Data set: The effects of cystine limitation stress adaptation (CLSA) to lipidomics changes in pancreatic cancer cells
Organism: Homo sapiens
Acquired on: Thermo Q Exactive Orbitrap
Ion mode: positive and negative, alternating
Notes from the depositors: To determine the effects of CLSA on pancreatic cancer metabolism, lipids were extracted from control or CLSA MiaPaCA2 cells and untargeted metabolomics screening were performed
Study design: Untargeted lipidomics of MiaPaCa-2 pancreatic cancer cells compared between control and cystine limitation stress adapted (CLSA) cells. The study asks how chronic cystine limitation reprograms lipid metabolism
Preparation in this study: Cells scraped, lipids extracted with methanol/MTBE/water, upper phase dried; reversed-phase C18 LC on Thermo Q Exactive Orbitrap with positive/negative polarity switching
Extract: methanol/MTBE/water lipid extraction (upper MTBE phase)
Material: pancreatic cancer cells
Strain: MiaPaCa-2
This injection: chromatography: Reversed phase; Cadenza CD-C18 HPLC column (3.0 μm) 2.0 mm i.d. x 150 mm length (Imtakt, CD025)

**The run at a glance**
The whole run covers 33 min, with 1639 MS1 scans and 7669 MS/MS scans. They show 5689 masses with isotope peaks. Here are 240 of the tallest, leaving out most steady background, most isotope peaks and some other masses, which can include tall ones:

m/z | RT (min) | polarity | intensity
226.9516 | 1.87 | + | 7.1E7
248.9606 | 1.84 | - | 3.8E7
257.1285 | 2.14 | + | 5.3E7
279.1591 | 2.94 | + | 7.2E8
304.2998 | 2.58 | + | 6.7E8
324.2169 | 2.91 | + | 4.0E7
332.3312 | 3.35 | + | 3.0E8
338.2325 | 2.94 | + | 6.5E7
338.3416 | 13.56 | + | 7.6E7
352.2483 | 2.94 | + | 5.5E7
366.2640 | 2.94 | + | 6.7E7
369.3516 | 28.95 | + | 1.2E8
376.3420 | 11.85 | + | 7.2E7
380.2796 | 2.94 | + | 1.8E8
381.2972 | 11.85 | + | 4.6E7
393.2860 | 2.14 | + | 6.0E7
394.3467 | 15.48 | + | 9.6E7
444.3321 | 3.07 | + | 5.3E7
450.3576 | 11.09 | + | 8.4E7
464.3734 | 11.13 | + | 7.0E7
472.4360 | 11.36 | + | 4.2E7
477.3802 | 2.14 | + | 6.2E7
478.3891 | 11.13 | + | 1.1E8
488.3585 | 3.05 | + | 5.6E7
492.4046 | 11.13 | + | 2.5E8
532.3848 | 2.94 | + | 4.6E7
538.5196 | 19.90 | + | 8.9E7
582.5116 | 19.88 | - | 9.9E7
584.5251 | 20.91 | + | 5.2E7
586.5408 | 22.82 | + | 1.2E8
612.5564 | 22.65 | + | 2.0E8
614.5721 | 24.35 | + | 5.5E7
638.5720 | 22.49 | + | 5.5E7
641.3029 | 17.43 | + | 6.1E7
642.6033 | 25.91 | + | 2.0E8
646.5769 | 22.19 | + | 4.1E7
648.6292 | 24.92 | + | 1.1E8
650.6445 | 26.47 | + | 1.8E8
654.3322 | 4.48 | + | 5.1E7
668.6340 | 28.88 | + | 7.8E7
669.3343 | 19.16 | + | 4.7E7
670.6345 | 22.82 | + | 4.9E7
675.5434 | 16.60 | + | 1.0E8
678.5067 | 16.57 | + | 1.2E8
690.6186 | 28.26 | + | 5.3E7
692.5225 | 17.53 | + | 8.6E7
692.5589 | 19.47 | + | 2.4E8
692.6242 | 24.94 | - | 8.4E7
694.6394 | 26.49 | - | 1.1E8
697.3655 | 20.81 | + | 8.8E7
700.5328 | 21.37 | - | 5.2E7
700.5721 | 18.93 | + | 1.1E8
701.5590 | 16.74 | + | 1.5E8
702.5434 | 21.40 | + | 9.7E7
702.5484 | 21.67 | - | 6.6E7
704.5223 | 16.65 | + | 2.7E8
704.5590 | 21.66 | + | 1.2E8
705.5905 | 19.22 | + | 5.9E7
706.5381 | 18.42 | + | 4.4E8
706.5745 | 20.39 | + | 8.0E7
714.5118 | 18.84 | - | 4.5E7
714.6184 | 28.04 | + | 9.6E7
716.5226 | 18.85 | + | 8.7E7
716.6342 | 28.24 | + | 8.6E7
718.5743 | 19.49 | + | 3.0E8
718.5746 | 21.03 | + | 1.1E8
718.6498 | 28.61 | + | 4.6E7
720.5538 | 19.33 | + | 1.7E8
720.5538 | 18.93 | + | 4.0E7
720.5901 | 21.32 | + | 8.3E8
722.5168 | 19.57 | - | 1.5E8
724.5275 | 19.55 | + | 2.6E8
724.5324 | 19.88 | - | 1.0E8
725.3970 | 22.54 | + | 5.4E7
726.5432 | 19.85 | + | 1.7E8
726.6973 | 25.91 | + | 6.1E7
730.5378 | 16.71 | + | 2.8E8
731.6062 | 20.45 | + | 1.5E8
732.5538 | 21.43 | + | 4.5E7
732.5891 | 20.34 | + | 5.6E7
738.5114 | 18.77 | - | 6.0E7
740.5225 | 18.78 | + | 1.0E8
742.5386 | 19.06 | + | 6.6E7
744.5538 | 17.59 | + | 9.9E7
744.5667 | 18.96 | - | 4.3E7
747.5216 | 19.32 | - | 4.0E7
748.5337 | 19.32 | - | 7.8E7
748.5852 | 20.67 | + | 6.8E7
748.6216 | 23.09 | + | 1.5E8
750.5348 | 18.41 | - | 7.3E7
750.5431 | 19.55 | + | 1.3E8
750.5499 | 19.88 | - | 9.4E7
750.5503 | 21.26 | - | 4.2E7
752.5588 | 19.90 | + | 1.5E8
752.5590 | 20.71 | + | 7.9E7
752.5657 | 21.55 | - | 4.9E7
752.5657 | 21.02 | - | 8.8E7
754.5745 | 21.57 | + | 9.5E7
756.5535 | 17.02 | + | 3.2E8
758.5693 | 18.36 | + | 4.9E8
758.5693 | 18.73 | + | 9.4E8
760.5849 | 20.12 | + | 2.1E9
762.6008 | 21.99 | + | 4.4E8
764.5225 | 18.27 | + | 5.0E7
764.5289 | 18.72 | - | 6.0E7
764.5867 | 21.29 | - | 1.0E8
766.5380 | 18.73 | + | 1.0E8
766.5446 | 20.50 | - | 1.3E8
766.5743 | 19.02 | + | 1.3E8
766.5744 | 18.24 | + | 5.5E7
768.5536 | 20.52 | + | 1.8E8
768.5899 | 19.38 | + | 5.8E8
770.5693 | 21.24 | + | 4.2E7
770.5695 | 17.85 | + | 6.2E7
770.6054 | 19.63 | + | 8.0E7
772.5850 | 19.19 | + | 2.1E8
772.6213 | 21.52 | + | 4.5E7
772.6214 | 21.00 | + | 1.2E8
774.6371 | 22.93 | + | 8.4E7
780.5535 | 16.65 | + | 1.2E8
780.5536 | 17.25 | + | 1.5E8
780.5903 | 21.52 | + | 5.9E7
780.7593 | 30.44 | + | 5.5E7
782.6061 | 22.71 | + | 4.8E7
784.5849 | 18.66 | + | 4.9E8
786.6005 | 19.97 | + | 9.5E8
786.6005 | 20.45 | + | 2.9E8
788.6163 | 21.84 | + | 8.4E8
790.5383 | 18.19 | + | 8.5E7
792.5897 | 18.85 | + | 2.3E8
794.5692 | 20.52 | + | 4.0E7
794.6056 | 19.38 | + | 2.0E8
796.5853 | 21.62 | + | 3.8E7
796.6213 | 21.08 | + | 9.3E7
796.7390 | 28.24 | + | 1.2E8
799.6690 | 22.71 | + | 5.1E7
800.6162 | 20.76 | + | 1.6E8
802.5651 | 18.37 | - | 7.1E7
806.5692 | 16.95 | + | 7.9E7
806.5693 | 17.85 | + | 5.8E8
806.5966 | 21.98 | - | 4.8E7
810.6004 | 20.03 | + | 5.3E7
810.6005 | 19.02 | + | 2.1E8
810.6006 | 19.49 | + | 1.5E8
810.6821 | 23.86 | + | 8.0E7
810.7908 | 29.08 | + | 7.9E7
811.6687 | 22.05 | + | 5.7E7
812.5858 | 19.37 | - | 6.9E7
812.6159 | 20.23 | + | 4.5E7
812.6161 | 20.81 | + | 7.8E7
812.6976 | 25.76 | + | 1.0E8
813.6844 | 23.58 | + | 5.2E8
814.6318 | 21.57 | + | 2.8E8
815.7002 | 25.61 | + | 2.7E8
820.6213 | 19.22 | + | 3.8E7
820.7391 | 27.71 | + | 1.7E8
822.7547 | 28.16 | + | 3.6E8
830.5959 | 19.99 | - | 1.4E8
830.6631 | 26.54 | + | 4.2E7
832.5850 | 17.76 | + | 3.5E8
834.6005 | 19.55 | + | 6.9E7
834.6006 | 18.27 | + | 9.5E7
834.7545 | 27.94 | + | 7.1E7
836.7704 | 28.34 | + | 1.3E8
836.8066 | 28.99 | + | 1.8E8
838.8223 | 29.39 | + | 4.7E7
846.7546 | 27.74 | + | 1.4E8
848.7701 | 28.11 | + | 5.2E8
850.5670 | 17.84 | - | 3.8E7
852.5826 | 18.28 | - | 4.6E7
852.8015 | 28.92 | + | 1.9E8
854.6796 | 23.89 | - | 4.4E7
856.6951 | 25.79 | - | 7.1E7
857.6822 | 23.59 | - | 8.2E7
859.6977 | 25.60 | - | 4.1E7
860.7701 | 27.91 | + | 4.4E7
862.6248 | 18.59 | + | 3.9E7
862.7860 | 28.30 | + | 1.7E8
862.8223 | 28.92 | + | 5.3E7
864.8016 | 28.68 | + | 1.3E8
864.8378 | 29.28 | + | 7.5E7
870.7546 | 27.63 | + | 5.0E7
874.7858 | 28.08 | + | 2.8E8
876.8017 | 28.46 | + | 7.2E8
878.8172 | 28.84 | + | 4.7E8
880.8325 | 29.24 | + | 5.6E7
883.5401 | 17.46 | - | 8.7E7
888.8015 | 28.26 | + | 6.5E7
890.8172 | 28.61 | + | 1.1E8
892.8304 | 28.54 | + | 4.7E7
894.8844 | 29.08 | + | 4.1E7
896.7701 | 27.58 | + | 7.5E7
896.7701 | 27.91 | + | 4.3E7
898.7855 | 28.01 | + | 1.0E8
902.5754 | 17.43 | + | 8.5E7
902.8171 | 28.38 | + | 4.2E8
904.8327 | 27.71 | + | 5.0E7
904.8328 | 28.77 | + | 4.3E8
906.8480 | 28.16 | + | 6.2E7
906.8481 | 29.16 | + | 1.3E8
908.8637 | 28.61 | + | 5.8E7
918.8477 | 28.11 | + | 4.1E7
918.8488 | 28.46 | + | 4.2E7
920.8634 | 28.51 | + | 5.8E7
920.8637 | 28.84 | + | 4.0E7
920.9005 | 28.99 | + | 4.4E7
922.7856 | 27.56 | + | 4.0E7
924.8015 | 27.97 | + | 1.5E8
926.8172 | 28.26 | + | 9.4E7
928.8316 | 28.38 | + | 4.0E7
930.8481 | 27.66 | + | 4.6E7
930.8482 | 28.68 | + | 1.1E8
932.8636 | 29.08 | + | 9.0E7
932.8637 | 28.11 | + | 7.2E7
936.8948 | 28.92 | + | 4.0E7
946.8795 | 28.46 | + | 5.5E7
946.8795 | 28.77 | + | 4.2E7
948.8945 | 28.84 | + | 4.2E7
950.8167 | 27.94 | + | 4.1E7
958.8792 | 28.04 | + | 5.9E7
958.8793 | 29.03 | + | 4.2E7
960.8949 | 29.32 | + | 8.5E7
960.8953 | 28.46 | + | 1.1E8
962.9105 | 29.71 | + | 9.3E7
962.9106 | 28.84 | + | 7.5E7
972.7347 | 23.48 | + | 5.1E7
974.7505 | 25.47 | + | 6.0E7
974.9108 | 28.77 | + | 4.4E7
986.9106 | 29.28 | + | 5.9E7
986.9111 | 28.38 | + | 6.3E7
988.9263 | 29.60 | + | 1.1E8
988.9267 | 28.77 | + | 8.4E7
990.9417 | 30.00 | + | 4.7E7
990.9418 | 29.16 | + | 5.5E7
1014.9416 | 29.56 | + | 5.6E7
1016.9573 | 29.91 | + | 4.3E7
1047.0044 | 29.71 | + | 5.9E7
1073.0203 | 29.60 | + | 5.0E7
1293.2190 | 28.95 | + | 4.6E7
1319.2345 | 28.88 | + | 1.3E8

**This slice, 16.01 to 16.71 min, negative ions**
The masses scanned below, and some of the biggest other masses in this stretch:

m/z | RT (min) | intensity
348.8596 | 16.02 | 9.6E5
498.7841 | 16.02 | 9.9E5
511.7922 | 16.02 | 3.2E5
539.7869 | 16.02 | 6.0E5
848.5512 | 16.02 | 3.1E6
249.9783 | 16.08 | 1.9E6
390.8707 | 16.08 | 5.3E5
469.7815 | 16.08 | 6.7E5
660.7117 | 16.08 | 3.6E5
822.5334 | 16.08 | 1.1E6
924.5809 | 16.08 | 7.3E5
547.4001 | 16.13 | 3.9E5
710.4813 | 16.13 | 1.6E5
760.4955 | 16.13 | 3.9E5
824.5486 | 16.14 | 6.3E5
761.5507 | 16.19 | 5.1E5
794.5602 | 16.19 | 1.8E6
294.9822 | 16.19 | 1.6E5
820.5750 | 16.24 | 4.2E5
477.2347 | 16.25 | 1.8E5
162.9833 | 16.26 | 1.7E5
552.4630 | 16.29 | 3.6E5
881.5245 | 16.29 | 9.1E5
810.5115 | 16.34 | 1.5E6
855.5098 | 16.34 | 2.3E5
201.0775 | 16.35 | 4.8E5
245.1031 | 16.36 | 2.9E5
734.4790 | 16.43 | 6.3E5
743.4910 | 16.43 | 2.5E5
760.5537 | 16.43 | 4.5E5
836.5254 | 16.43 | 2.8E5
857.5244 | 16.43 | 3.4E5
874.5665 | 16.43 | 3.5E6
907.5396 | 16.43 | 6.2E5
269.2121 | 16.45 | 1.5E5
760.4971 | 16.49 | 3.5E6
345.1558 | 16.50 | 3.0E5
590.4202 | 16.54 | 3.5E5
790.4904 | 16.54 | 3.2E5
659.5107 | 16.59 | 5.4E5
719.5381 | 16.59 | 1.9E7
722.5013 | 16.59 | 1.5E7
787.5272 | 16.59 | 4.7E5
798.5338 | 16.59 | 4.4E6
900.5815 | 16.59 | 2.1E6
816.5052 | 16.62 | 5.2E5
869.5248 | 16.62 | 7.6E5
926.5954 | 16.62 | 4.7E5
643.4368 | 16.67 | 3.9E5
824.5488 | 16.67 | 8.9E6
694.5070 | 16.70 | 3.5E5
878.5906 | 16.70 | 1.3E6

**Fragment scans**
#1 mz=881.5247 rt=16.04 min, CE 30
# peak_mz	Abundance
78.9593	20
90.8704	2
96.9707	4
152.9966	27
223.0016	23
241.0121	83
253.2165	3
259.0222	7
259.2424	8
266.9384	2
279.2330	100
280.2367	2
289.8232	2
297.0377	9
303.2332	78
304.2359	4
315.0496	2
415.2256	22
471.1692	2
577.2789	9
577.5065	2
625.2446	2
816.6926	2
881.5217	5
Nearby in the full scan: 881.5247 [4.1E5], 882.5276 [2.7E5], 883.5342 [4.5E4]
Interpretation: Ion C47H78O13P-, likely [M-H]- of C47H79O13P; structure open. (p = 0.98).
Fragment ions:
  78.9593 = O3P-
  152.9966 = C3H6O5P-
  223.0016 = C6H8O7P-
  241.0121 = C6H10O8P-
  259.0222 = C6H12O9P-
  259.2424 = C19H31-
  279.2330 = C18H31O2-
  297.0377 = C9H14O9P-
  303.2332 = C20H31O2-
  415.2256 = C21H36O6P-
  577.2789 = C27H46O11P-
  881.5217 = C47H78O13P- (precursor)

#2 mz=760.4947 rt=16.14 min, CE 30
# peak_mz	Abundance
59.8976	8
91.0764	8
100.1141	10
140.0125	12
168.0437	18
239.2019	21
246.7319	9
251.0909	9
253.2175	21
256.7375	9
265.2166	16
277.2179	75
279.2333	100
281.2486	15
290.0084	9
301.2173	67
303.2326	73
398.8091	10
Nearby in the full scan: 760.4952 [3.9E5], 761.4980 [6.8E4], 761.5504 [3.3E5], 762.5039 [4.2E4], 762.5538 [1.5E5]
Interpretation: phosphatidylethanolamine; PE 38:7; C43H72NO8P; [M-H]-.
Fragment ions:
  91.0764 = C4H11O2-
  100.1141 = C6H14N-
  140.0125 = C2H7NO4P-
  168.0437 = C4H11NO4P-
  239.2019 = C15H27O2-
  253.2175 = C16H29O2-
  265.2166 = C17H29O2-
  277.2179 = C18H29O2-
  279.2333 = C18H31O2-
  281.2486 = C18H33O2-
  301.2173 = C20H29O2-
  303.2326 = C20H31O2-

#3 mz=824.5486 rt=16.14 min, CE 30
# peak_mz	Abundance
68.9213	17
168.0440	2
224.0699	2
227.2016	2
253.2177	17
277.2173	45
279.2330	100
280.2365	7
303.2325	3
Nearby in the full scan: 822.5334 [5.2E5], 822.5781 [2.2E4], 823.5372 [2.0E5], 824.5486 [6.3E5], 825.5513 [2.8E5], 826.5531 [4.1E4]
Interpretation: Ion C45H79NO10P-, likely [M+HCOO]- of C44H78NO8P; structure open. (p = 0.96).
Fragment ions:
  253.2177 = C16H29O2-
  277.2173 = C18H29O2-
  279.2330 = C18H31O2-

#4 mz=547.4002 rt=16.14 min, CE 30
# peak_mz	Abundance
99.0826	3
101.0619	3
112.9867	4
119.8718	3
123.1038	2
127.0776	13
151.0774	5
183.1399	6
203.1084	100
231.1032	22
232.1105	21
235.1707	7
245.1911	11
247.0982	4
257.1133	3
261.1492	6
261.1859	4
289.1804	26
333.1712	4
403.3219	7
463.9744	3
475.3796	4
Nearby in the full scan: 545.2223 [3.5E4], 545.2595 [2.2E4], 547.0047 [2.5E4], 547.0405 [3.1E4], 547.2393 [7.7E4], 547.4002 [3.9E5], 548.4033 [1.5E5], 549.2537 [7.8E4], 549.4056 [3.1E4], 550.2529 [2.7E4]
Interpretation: Best ion formula, uncertain: C33H55O6-. (p = 0.61).
Fragment ions:
  127.0776 = C7H11O2-
  151.0774 = C9H11O2-
  183.1399 = C11H19O2-
  203.1084 = C13H15O2-
  231.1032 = C14H15O3-
  232.1105 = C14H16O3-•
  235.1707 = C15H23O2-
  245.1911 = C17H25O-
  247.0982 = C14H15O4-
  261.1492 = C16H21O3-
  261.1859 = C17H25O2-
  289.1804 = C18H25O3-
  333.1712 = C19H25O5-
  403.3219 = C26H43O3-
  475.3796 = C30H51O4- (loss of C3H4O2)

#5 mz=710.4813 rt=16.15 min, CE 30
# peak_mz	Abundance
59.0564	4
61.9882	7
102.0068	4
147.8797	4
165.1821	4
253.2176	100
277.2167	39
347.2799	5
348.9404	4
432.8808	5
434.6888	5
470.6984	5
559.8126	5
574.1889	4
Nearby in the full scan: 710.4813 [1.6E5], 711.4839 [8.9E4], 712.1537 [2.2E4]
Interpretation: Ranked ion formulas (unconfirmed): C46H64NO5-, score 0.23.

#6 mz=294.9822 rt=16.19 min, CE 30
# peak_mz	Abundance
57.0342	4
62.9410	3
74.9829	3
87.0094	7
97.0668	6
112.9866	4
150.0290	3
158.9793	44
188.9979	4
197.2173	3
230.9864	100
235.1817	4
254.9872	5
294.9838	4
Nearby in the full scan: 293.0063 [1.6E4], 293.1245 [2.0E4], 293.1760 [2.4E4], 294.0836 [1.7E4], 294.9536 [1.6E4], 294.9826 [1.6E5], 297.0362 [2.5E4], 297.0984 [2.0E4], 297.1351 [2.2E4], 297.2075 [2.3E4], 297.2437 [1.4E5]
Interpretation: Reads as inorganic or metal-containing ion. (p = 0.80)

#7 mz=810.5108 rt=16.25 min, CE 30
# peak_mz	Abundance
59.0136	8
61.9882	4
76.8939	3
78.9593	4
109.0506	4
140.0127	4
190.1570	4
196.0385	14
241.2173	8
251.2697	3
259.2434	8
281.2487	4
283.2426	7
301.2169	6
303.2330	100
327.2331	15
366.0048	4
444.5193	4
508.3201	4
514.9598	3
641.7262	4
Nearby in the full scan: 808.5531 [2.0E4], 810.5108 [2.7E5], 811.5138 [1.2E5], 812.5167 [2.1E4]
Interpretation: Level 3: PE 20:4_22:6 | C47H74NO8P | [M-H]-. Chain lengths come from the fragments; sn-positions and double-bond positions are open.
Fragment ions:
  59.0136 = C2H3O2-
  78.9593 = O3P-
  140.0127 = C2H7NO4P-
  196.0385 = C5H11NO5P-
  241.2173 = C15H29O2-
  259.2434 = C19H31-
  281.2487 = C18H33O2-
  283.2426 = C21H31-
  301.2169 = C20H29O2-
  303.2330 = C20H31O2-
  327.2331 = C22H31O2-

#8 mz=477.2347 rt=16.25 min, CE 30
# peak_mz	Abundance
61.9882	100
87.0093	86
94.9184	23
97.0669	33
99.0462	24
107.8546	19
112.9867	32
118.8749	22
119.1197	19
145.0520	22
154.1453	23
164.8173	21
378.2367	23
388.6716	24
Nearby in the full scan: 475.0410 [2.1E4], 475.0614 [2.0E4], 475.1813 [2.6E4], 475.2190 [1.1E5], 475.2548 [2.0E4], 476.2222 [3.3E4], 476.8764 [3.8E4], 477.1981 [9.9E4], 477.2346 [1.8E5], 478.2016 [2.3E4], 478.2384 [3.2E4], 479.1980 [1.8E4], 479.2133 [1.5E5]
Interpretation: Low-mass fragments fit 119.1197 C5H15N2O-, 87.0093 C3H3O3-.

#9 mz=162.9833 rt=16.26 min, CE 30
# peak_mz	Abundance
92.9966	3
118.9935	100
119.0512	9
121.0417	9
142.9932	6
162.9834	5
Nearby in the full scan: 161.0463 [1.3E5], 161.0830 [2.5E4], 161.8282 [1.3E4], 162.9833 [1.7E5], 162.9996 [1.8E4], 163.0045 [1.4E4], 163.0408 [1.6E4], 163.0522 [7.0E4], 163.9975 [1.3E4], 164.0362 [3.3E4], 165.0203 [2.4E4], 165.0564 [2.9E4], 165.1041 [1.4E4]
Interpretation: Best ion formula, uncertain: C3F5O2-. This spectrum alone may not be enough to confirm it. (p = 0.52).
Fragment ions:
  118.9935 = C2F5- (loss of CO2)
  162.9834 = C3F5O2- (precursor)
Ranked candidates for C3HF5O2 [M-H]-:
  PFPrA, O=C(O)C(F)(F)C(F)(F)F (0.36)
  other (0.64)

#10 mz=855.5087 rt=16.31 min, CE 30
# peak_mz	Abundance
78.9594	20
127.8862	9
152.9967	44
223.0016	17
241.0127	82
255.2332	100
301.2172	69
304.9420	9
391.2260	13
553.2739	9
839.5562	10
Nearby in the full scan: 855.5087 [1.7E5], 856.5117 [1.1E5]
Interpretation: Ion C45H76O13P-, likely [M-H]- of C45H77O13P; structure open. (p = 0.95).
Fragment ions:
  78.9594 = O3P-
  152.9967 = C3H6O5P-
  223.0016 = C6H8O7P-
  241.0127 = C6H10O8P-
  255.2332 = C16H31O2-
  301.2172 = C20H29O2-
  391.2260 = C19H36O6P-

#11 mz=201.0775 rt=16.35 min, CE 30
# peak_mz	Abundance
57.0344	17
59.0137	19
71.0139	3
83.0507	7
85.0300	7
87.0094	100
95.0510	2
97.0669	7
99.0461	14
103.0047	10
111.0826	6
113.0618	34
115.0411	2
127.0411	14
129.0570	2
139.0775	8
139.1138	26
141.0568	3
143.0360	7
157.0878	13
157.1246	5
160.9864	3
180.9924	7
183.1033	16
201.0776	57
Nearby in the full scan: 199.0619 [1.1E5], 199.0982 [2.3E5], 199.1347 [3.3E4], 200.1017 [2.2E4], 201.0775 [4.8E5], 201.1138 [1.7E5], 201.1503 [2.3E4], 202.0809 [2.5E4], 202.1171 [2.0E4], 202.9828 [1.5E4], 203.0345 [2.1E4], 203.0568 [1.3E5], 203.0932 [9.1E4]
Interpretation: Best ion formula, uncertain: C9H13O5-. (p = 0.85).
Fragment ions:
  57.0344 = C3H5O-
  59.0137 = C2H3O2-
  83.0507 = C5H7O-
  85.0300 = C4H5O2-
  87.0094 = C3H3O3-
  97.0669 = C6H9O-
  99.0461 = C5H7O2-
  103.0047 = C3H3O4- (loss of C6H10O)
  111.0826 = C7H11O- (loss of C2H2O4)
  113.0618 = C6H9O2- (loss of C3H4O3)
  127.0411 = C6H7O3- (loss of C3H6O2)
  139.0775 = C8H11O2- (loss of CH2O3)
  143.0360 = C6H7O4- (loss of C3H6O)
  157.0878 = C8H13O3- (loss of CO2)
  201.0776 = C9H13O5- (precursor)

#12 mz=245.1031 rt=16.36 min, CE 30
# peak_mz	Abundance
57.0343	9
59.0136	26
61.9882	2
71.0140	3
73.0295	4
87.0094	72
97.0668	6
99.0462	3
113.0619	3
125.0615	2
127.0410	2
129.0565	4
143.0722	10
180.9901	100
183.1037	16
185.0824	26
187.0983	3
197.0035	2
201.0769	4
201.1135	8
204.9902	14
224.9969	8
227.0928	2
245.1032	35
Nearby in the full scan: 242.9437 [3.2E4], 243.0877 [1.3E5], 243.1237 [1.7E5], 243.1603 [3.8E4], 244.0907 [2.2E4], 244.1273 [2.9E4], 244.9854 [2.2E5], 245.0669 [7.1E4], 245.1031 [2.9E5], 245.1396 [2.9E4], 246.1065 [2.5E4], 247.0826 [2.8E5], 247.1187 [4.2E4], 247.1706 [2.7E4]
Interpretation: Ion formula C11H17O6-; adduct and structure open. (p = 1.00) The spectrum may be mixed.
Fragment ions:
  57.0343 = C3H5O-
  59.0136 = C2H3O2-
  87.0094 = C3H3O3-
  97.0668 = C6H9O-
  143.0722 = C7H11O3-
  183.1037 = C10H15O3- (loss of CH2O3)
  185.0824 = C9H13O4- (loss of C2H4O2)
  201.1135 = C10H17O4- (loss of CO2)
  245.1032 = C11H17O6- (precursor)

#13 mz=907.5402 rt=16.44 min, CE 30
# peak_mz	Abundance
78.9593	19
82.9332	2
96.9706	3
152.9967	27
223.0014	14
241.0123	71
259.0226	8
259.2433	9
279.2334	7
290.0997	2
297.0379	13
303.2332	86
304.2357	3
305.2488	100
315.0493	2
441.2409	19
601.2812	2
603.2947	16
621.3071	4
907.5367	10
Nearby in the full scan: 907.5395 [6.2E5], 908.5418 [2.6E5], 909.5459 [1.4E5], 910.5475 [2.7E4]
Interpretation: Ion C49H80O13P-, likely [M-H]- of C49H81O13P; structure open. (p = 0.98).
Fragment ions:
  78.9593 = O3P-
  152.9967 = C3H6O5P-
  223.0014 = C6H8O7P-
  241.0123 = C6H10O8P-
  259.0226 = C6H12O9P-
  259.2433 = C19H31-
  279.2334 = C18H31O2-
  297.0379 = C9H14O9P-
  303.2332 = C20H31O2-
  305.2488 = C20H33O2-
  441.2409 = C23H38O6P-
  603.2947 = C29H48O11P-
  907.5367 = C49H80O13P- (precursor)

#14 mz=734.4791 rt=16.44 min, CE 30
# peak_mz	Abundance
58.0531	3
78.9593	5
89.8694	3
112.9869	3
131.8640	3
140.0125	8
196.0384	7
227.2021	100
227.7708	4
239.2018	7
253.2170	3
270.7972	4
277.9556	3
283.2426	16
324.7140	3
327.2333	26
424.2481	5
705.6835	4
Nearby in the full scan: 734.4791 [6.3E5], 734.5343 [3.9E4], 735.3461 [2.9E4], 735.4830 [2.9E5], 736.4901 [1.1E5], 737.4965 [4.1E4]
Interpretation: Lipid: PE 14:0_22:6 (C41H70NO8P, [M-H]-).
Fragment ions:
  78.9593 = O3P-
  140.0125 = C2H7NO4P-
  196.0384 = C5H11NO5P-
  227.2021 = C14H27O2-
  239.2018 = C15H27O2-
  283.2426 = C21H31-
  327.2333 = C22H31O2-

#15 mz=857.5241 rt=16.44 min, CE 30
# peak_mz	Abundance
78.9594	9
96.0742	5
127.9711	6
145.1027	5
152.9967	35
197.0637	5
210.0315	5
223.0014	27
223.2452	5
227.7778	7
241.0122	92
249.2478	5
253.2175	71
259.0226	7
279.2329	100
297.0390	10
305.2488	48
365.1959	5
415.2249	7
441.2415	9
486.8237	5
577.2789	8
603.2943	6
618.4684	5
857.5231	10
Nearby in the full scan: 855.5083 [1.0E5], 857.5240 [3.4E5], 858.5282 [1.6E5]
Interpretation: phosphatidylinositol; PI 36:4; C45H79O13P; [M-H]-. Only the total of carbons and double bonds is known.
Fragment ions:
  78.9594 = O3P-
  145.1027 = C11H13-
  152.9967 = C3H6O5P-
  223.0014 = C6H8O7P-
  241.0122 = C6H10O8P-
  253.2175 = C16H29O2-
  259.0226 = C6H12O9P-
  279.2329 = C18H31O2-
  297.0390 = C9H14O9P-
  305.2488 = C20H33O2-
  365.1959 = C20H29O6-
  415.2249 = C21H36O6P-
  441.2415 = C23H38O6P-
  577.2789 = C27H46O11P-
  603.2943 = C29H48O11P-
  857.5231 = C45H78O13P- (precursor)

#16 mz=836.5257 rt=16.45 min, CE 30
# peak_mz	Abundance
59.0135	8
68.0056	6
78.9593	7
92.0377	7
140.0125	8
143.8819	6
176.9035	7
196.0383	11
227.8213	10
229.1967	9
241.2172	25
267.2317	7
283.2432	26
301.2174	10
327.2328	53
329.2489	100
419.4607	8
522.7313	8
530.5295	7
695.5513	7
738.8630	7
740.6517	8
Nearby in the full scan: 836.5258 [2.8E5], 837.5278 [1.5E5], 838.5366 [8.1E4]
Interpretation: Lipid: PE 22:5_22:6 (C49H76NO8P, [M-H]-).
Fragment ions:
  59.0135 = C2H3O2-
  78.9593 = O3P-
  140.0125 = C2H7NO4P-
  196.0383 = C5H11NO5P-
  229.1967 = C17H25-
  241.2172 = C15H29O2-
  283.2432 = C21H31-
  301.2174 = C20H29O2-
  327.2328 = C22H31O2-
  329.2489 = C22H33O2-
  419.4607 = C30H59-
  530.5295 = C36H68NO-

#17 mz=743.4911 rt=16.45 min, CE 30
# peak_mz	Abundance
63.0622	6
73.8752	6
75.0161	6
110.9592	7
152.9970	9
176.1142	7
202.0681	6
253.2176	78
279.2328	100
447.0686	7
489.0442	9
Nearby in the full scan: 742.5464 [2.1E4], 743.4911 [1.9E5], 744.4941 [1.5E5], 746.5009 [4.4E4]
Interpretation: Lipid: PG 16:1_18:2 (C40H73O10P, [M-H]-).
Fragment ions:
  152.9970 = C3H6O5P-
  253.2176 = C16H29O2-
  279.2328 = C18H31O2-

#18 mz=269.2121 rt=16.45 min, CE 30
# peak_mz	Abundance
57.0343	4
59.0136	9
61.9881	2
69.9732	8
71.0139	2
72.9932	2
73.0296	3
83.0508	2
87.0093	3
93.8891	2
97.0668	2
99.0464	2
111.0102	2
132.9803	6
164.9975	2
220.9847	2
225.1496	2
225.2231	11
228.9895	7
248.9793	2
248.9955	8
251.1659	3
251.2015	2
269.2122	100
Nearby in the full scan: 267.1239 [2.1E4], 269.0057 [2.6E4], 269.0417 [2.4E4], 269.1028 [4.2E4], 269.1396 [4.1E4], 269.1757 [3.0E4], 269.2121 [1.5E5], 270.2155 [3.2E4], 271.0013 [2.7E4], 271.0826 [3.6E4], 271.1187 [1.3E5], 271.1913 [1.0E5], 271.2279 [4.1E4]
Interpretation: Ion formula C16H29O3-; adduct and structure open. The spectrum may be mixed.

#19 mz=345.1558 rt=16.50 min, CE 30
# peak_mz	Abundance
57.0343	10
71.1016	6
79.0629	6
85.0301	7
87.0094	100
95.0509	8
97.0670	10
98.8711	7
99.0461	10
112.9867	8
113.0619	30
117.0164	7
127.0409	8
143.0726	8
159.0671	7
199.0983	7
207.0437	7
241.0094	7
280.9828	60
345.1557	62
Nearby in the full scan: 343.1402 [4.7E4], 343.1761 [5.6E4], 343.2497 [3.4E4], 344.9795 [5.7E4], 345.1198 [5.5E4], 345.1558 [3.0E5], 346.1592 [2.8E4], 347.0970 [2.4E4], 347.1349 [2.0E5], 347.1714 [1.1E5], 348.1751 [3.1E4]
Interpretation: Best ion formula, uncertain: C16H25O8-. This ion alone may not settle the call. (p = 0.67).
Fragment ions:
  57.0343 = C3H5O-
  85.0301 = C4H5O2-
  87.0094 = C3H3O3-
  95.0509 = C6H7O-
  97.0670 = C6H9O-
  99.0461 = C5H7O2-
  127.0409 = C6H7O3-
  159.0671 = C7H11O4-
  199.0983 = C10H15O4-
  345.1557 = C16H25O8- (precursor)

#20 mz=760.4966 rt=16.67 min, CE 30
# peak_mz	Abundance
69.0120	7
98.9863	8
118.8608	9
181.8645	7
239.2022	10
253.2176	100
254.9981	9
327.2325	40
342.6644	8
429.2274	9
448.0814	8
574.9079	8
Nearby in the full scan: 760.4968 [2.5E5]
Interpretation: Ion C43H71NO8P-, likely [M-H]- of C43H72NO8P; structure open. (p = 0.86). Likely class: Glycerophospholipids. This scan alone may not settle the call.
Fragment ions:
  98.9863 = H4O4P-
  239.2022 = C15H27O2-
  253.2176 = C16H29O2-

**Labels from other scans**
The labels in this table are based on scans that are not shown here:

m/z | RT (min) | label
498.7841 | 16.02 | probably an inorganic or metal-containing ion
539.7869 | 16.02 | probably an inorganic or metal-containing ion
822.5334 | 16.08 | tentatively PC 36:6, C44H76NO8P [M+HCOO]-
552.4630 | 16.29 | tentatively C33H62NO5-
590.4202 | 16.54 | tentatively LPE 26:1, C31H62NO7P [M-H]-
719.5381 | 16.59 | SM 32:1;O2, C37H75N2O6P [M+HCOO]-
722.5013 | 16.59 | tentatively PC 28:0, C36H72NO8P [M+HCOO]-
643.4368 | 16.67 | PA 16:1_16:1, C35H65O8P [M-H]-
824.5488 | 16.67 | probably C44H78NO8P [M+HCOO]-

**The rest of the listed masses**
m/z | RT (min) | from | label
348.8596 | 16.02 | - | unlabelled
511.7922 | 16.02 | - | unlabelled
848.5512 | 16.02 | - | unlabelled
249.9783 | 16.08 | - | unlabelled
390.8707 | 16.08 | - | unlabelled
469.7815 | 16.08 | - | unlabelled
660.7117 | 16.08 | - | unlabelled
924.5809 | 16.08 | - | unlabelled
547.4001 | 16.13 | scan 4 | tentatively C33H55O6-
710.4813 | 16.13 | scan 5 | unlabelled
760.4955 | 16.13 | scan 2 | PE 38:7, C43H72NO8P [M-H]-
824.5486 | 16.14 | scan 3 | probably C44H78NO8P [M+HCOO]-
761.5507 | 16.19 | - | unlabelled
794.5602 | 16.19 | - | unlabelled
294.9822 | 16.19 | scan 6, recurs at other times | probably an inorganic or metal-containing ion (perhaps background, or a peak's tail)
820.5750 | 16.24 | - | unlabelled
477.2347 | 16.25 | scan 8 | unlabelled
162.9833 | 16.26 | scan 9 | tentatively C3F5O2-
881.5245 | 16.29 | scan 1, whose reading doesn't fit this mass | unlabelled
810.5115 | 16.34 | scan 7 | PE 20:4_22:6, C47H74NO8P [M-H]-
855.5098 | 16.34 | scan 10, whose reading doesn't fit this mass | unlabelled
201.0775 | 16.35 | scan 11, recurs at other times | tentatively C9H13O5- (perhaps background, or a peak's tail)
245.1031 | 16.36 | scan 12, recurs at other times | C11H17O6- (the spectrum may be mixed) (perhaps background, or a peak's tail)
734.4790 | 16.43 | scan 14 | PE 14:0_22:6, C41H70NO8P [M-H]-
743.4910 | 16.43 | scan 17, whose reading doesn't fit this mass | unlabelled
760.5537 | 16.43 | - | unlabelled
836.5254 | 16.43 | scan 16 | PE 22:5_22:6, C49H76NO8P [M-H]-
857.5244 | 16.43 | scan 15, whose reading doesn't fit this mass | unlabelled
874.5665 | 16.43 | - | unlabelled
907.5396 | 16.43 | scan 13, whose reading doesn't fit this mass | unlabelled
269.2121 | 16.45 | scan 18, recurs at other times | probably C16H29O3- (the spectrum may be mixed) (perhaps background, or a peak's tail)
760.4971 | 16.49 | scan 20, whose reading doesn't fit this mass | unlabelled
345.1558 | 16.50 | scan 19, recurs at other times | tentatively C16H25O8- (perhaps background, or a peak's tail)
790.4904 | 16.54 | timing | probably [M+HCOO+HCOONa]- of the molecule that gives 722.5013 (tentatively PC 28:0)
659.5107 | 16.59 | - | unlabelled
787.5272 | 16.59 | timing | probably [M+HCOO+HCOONa]- of the molecule that gives 719.5381 (SM 32:1;O2)
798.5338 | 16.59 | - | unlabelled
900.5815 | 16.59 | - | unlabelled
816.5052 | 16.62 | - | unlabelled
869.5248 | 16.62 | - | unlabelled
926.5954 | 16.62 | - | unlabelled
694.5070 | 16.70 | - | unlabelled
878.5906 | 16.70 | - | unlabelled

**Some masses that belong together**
- At 16.59 min, 2 masses probably come from one molecule, SM 32:1;O2 (C37H75N2O6P): 719.5381 [M+HCOO]- and 787.5272 [M+HCOO+HCOONa]-.
- At 16.59 min, 2 masses probably come from one molecule, tentatively PC 28:0 (C36H72NO8P): 722.5013 [M+HCOO]- and 790.4904 [M+HCOO+HCOONa]-.